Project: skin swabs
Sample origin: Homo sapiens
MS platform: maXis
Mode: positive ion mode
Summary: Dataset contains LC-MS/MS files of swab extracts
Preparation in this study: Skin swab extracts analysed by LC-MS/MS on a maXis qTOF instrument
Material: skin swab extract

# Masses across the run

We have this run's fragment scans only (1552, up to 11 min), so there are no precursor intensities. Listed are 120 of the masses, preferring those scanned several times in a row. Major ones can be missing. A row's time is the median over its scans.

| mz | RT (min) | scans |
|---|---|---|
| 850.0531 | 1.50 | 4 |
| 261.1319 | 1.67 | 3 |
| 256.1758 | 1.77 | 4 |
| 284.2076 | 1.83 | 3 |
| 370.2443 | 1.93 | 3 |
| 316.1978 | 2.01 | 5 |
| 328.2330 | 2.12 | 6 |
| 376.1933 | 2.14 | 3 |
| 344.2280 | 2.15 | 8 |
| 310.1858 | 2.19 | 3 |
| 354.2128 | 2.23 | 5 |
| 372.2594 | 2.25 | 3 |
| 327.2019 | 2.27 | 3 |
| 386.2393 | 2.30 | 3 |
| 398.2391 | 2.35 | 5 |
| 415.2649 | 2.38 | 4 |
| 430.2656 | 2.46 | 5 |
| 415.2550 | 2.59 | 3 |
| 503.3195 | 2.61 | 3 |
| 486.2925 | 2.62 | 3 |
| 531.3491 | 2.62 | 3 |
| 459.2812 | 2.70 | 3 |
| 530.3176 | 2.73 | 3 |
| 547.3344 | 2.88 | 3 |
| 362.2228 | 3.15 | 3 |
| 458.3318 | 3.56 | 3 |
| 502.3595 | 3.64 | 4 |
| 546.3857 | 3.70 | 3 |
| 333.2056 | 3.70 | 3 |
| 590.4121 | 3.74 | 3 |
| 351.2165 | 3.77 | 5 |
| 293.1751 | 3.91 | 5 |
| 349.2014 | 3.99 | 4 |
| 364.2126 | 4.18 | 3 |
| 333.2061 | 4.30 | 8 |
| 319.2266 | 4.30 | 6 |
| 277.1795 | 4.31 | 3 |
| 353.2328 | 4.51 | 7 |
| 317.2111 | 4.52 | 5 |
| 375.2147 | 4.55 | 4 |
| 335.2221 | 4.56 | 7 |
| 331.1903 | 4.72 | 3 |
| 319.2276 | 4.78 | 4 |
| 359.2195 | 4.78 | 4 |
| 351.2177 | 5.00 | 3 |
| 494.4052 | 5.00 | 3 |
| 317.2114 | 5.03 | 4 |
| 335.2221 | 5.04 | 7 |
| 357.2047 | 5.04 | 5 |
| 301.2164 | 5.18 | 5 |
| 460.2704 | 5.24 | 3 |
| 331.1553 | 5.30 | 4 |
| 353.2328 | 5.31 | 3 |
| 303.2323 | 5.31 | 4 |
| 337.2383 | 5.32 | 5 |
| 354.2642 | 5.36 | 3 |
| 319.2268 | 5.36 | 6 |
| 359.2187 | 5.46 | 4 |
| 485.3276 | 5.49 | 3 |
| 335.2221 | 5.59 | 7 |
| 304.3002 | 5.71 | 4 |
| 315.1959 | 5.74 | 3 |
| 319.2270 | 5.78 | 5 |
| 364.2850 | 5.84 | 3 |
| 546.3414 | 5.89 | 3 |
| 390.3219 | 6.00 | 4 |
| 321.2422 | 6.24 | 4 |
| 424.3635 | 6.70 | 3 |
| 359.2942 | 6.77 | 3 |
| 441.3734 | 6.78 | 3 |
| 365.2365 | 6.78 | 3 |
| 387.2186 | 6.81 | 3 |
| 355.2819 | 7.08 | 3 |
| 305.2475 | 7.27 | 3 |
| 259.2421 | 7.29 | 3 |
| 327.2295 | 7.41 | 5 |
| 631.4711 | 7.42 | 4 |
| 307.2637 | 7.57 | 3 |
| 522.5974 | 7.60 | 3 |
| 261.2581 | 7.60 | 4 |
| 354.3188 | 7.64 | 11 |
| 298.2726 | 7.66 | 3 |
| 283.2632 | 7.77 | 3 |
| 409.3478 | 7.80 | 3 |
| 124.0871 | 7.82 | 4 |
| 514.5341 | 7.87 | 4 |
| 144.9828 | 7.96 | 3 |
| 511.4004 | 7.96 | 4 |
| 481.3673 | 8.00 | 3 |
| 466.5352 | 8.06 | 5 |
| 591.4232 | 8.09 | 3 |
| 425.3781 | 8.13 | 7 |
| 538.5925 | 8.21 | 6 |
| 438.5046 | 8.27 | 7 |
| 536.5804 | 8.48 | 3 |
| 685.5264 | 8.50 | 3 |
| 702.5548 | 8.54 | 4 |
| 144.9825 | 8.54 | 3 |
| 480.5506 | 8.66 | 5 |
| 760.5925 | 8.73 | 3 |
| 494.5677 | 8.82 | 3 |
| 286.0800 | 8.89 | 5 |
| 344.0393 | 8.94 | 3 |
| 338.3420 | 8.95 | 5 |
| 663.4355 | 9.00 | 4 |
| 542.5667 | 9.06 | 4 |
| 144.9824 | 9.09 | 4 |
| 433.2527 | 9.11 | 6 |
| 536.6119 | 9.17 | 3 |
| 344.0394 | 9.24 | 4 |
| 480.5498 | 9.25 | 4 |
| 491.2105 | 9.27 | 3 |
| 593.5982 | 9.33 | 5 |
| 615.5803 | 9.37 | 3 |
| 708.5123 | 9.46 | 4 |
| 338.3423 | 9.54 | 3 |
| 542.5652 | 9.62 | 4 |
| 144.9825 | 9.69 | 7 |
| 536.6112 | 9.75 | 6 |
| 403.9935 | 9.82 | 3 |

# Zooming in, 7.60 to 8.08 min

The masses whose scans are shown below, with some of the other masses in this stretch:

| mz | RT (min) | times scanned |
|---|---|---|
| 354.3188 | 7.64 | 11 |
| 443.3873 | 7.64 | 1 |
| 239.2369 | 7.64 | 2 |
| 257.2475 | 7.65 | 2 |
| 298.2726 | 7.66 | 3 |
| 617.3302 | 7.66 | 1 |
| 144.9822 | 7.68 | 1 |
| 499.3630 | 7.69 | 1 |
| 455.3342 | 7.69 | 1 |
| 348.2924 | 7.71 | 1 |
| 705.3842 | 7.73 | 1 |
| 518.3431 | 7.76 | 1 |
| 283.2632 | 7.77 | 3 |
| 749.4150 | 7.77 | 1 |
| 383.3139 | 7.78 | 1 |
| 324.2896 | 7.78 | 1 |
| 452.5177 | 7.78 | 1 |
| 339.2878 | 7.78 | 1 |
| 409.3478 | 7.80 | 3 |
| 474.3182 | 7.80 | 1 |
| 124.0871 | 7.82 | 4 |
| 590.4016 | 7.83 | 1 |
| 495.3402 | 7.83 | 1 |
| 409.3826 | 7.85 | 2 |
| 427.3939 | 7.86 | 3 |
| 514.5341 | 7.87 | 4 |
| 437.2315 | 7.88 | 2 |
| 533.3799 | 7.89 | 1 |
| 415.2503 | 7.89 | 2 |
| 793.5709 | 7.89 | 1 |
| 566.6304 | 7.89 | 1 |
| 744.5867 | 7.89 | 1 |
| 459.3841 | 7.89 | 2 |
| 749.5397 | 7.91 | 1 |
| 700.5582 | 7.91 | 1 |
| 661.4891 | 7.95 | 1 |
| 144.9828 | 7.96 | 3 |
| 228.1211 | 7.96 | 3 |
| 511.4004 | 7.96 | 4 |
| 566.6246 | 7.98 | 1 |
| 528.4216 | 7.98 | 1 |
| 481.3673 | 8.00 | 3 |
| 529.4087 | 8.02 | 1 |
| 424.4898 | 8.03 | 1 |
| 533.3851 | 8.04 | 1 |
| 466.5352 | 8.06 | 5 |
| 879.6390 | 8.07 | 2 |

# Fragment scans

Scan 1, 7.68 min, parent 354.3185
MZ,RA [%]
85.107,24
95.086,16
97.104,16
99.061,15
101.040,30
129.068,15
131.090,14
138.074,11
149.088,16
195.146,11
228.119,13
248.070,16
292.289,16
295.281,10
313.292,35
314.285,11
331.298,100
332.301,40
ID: Fragments with one fitting formula: 95.086 C7H11+.

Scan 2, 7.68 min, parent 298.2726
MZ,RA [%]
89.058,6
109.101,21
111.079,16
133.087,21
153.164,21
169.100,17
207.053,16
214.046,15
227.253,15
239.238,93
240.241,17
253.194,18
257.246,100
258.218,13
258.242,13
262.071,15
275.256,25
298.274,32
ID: Tentative composition C18H36NO2+. Confidence 0.71.
Annotated peaks:
109.101 C8H13+
111.079 C7H11O+
153.164 C11H21+
239.238 C16H31O+
257.246 C16H33O2+
258.242 C15H32NO2+
298.274 C18H36NO2+ precursor

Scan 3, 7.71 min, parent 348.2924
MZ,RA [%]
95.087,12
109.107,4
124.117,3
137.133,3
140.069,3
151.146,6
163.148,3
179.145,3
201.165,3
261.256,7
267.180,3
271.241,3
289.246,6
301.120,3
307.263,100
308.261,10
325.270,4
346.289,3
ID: Tentative composition C22H38NO2+. Another ion of the same compound would help confirm this. Confidence 0.54.
Annotated peaks:
95.087 C7H11+
151.146 C11H19+
261.256 C19H33+
307.263 C20H35O2+
308.261 C19H34NO2+

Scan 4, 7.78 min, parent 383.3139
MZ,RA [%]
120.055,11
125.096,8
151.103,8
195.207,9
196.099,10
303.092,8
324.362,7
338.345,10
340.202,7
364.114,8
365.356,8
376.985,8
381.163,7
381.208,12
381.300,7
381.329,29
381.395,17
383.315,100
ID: Tentative composition C21H44NaO4+. Another ion of the same compound would help confirm this.

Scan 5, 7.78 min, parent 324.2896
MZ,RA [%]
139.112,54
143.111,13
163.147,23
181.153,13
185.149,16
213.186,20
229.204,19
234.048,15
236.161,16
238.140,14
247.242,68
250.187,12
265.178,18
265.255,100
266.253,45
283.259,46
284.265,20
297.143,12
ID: Tentative composition C20H38NO2+. Confidence 0.68.
Annotated peaks:
139.112 C9H15O+
163.147 C12H19+
213.186 C13H25O2+
247.242 C18H31+
265.255 C18H33O+

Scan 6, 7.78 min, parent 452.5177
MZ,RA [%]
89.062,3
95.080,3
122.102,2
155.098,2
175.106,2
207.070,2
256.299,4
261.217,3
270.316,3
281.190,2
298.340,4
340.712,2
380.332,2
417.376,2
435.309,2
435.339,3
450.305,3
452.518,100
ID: Tentative composition C31H66N+.

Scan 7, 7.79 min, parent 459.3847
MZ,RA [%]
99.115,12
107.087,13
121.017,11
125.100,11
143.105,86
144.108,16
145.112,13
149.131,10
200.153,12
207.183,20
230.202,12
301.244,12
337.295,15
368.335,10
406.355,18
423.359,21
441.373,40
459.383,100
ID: Tentative composition C30H51O3+. Confidence 0.57.
Ranked candidates:
ocotillone, CC(C)(O)C1CCC(C)(C2CCC3(C)C2CCC2C4(C)CCC(=O)C(C)(C)C4CCC23C)O1 as [M+H]+, p=0.19
CC(C)(O)C1CCC(C)(C2CCC3(C)C2C(O)CC2C4(C)CCC(O)C(C)(C)C4CCC23C)O1 as [M+H-H2O]+, p=0.06
none of these, p=0.75
Annotated peaks:
99.115 C7H15+
143.105 C8H15O2+
149.131 C11H17+
423.359 C30H47O+
441.373 C30H49O2+
459.383 C30H51O3+ precursor

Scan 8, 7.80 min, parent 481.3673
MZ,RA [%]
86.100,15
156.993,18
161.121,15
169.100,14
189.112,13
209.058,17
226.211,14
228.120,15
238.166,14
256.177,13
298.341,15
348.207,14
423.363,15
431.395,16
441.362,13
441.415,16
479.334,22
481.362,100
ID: Tentative composition C30H50NaO3+. Another ion of the same compound would help confirm this.

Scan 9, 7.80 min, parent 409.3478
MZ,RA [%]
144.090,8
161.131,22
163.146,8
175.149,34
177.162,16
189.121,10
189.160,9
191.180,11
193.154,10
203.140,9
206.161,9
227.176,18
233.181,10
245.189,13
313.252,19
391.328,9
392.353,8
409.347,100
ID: Tentative composition C29H45O+. A better scan would help confirm this.

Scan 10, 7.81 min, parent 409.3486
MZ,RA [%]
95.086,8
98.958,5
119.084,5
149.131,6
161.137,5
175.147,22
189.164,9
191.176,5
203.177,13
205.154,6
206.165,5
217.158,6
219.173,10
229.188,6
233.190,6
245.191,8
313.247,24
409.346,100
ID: Tentative composition C29H45O+. A better scan would help confirm this.

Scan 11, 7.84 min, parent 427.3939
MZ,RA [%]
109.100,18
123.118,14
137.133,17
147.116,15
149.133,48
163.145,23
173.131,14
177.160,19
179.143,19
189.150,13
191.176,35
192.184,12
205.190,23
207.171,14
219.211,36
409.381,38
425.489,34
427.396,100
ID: Composition C30H51O+; not identified further.

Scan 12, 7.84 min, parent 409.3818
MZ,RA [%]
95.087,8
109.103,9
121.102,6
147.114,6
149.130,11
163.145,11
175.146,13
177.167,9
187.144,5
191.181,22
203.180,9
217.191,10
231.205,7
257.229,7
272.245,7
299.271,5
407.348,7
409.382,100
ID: Tentative composition C30H49+. A better scan would help confirm this.

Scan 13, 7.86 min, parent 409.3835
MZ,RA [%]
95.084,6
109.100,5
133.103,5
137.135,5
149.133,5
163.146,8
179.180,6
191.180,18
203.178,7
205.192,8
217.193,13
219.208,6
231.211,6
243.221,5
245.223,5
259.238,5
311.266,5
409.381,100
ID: Tentative composition C30H49+. Confidence 0.81.
Annotated peaks:
95.084 C7H11+
109.100 C8H13+
133.103 C10H13+
149.133 C11H17+
163.146 C12H19+
179.180 C13H23+
191.180 C14H23+
203.178 C15H23+
205.192 C15H25+
217.193 C16H25+
219.208 C16H27+
231.211 C17H27+
245.223 C18H29+
409.381 C30H49+ precursor

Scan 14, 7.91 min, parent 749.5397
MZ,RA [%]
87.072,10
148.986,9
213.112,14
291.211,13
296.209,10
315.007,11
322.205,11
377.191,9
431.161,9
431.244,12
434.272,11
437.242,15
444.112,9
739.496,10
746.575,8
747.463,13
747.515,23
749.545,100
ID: Tentative composition C38H78NaO12+. Another ion of the same compound would help confirm this.

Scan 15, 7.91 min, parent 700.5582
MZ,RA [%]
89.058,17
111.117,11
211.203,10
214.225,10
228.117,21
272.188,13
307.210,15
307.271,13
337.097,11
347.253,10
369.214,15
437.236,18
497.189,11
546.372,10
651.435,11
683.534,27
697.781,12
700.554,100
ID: Tentative composition C36H78NO11+. A better scan would help confirm this.

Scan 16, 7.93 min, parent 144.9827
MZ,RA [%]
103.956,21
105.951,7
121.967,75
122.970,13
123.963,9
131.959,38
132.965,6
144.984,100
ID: Tentative composition C5H2N2NaS+. A better scan would help confirm this. Much of the strong signal is not assigned to this ion.

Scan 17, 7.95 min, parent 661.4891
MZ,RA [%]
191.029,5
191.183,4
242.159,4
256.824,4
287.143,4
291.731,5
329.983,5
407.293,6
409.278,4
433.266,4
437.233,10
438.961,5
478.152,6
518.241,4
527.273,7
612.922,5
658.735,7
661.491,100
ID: Tentative composition C34H70NaO10+. Another ion of the same compound would help confirm this.

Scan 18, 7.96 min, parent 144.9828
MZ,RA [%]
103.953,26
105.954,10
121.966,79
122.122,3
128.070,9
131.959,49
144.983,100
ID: Tentative composition C5H2N2NaS+. A better scan would help confirm this. Much of the strong signal is not assigned to this ion.

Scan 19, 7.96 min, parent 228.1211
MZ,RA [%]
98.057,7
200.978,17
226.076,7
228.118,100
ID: Composition C9H19NNaO4+; not identified further. Another ion of the same compound would help confirm this.

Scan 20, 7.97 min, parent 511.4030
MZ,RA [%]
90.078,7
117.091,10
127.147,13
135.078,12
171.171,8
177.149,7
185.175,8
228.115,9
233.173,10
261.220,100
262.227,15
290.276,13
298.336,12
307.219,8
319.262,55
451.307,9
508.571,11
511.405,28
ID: Fragments with one fitting formula: 127.147 C9H19+.

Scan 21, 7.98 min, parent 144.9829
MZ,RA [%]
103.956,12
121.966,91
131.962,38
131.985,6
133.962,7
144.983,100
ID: Likely chromium adduct ion: CrC2H7NO3+. Confidence 0.86.

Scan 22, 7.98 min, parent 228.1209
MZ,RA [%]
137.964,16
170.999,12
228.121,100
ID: Tentative composition C9H19NNaO4+. Another ion of the same compound would help confirm this.

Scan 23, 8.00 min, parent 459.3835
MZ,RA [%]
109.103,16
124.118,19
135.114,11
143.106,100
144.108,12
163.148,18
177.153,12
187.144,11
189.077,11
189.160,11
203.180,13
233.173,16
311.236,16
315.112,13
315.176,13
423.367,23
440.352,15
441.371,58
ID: Losses from the precursor: H2O to 441.371. Tentative formulas, best first: C25H51N2O5+, score 0.11.

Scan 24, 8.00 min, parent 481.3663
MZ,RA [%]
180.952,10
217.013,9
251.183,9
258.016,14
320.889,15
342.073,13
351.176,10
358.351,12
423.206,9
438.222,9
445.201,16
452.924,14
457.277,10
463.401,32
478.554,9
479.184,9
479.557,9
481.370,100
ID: Tentative composition C30H50NaO3+. Another ion of the same compound would help confirm this.

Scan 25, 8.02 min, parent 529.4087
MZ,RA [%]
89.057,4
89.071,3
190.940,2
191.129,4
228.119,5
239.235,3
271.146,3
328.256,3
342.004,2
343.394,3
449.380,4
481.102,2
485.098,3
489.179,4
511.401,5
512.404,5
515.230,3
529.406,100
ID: Composition C28H58NaO7+; not identified further. Another ion of the same compound would help confirm this.

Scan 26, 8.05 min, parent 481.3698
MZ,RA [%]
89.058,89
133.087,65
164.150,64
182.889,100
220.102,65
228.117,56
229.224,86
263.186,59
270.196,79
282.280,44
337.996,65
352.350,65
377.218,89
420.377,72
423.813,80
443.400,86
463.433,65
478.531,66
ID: Tentative composition C30H50NaO3+. Another ion of the same compound would help confirm this.

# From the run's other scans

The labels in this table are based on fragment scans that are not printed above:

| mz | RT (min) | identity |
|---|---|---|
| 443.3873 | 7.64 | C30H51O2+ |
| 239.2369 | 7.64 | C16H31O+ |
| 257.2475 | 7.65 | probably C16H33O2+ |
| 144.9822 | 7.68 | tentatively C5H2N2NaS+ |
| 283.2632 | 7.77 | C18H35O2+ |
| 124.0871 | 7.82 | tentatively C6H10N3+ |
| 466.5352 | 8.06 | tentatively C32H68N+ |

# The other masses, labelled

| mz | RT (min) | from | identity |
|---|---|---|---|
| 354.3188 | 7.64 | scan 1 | unknown |
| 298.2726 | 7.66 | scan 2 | tentatively C18H36NO2+ |
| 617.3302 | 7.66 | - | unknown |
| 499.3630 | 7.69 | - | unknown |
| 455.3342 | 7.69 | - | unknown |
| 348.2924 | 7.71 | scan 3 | tentatively C22H38NO2+ |
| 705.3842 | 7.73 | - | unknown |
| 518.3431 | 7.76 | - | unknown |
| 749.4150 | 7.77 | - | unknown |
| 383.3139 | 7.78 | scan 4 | tentatively C21H44NaO4+ |
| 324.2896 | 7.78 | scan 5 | tentatively C20H38NO2+ |
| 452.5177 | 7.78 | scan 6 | tentatively C31H66N+ |
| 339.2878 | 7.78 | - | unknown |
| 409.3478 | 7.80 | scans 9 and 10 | tentatively C29H45O+ |
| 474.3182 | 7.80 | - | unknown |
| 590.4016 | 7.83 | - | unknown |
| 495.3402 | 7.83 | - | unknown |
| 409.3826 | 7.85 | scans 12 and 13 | tentatively C30H49+ |
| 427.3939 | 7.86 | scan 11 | probably C30H51O+ |
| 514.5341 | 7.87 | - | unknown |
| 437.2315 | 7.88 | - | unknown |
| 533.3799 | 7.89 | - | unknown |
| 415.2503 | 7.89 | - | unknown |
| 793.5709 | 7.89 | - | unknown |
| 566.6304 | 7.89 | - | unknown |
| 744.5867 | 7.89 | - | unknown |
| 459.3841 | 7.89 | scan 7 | tentatively C30H51O3+ |
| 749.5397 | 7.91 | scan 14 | tentatively C38H78NaO12+ |
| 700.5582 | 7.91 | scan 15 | tentatively C36H78NO11+ |
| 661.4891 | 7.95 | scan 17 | tentatively C34H70NaO10+ |
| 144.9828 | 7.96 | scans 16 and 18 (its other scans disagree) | tentatively C5H2N2NaS+ (the spectrum may be mixed) |
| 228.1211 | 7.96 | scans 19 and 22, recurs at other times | probably C9H19NNaO4+ (perhaps background, or a peak's tail) |
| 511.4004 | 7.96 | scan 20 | unknown |
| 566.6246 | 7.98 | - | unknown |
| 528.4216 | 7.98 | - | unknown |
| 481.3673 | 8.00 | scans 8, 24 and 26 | tentatively C30H50NaO3+ |
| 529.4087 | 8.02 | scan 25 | probably C28H58NaO7+ |
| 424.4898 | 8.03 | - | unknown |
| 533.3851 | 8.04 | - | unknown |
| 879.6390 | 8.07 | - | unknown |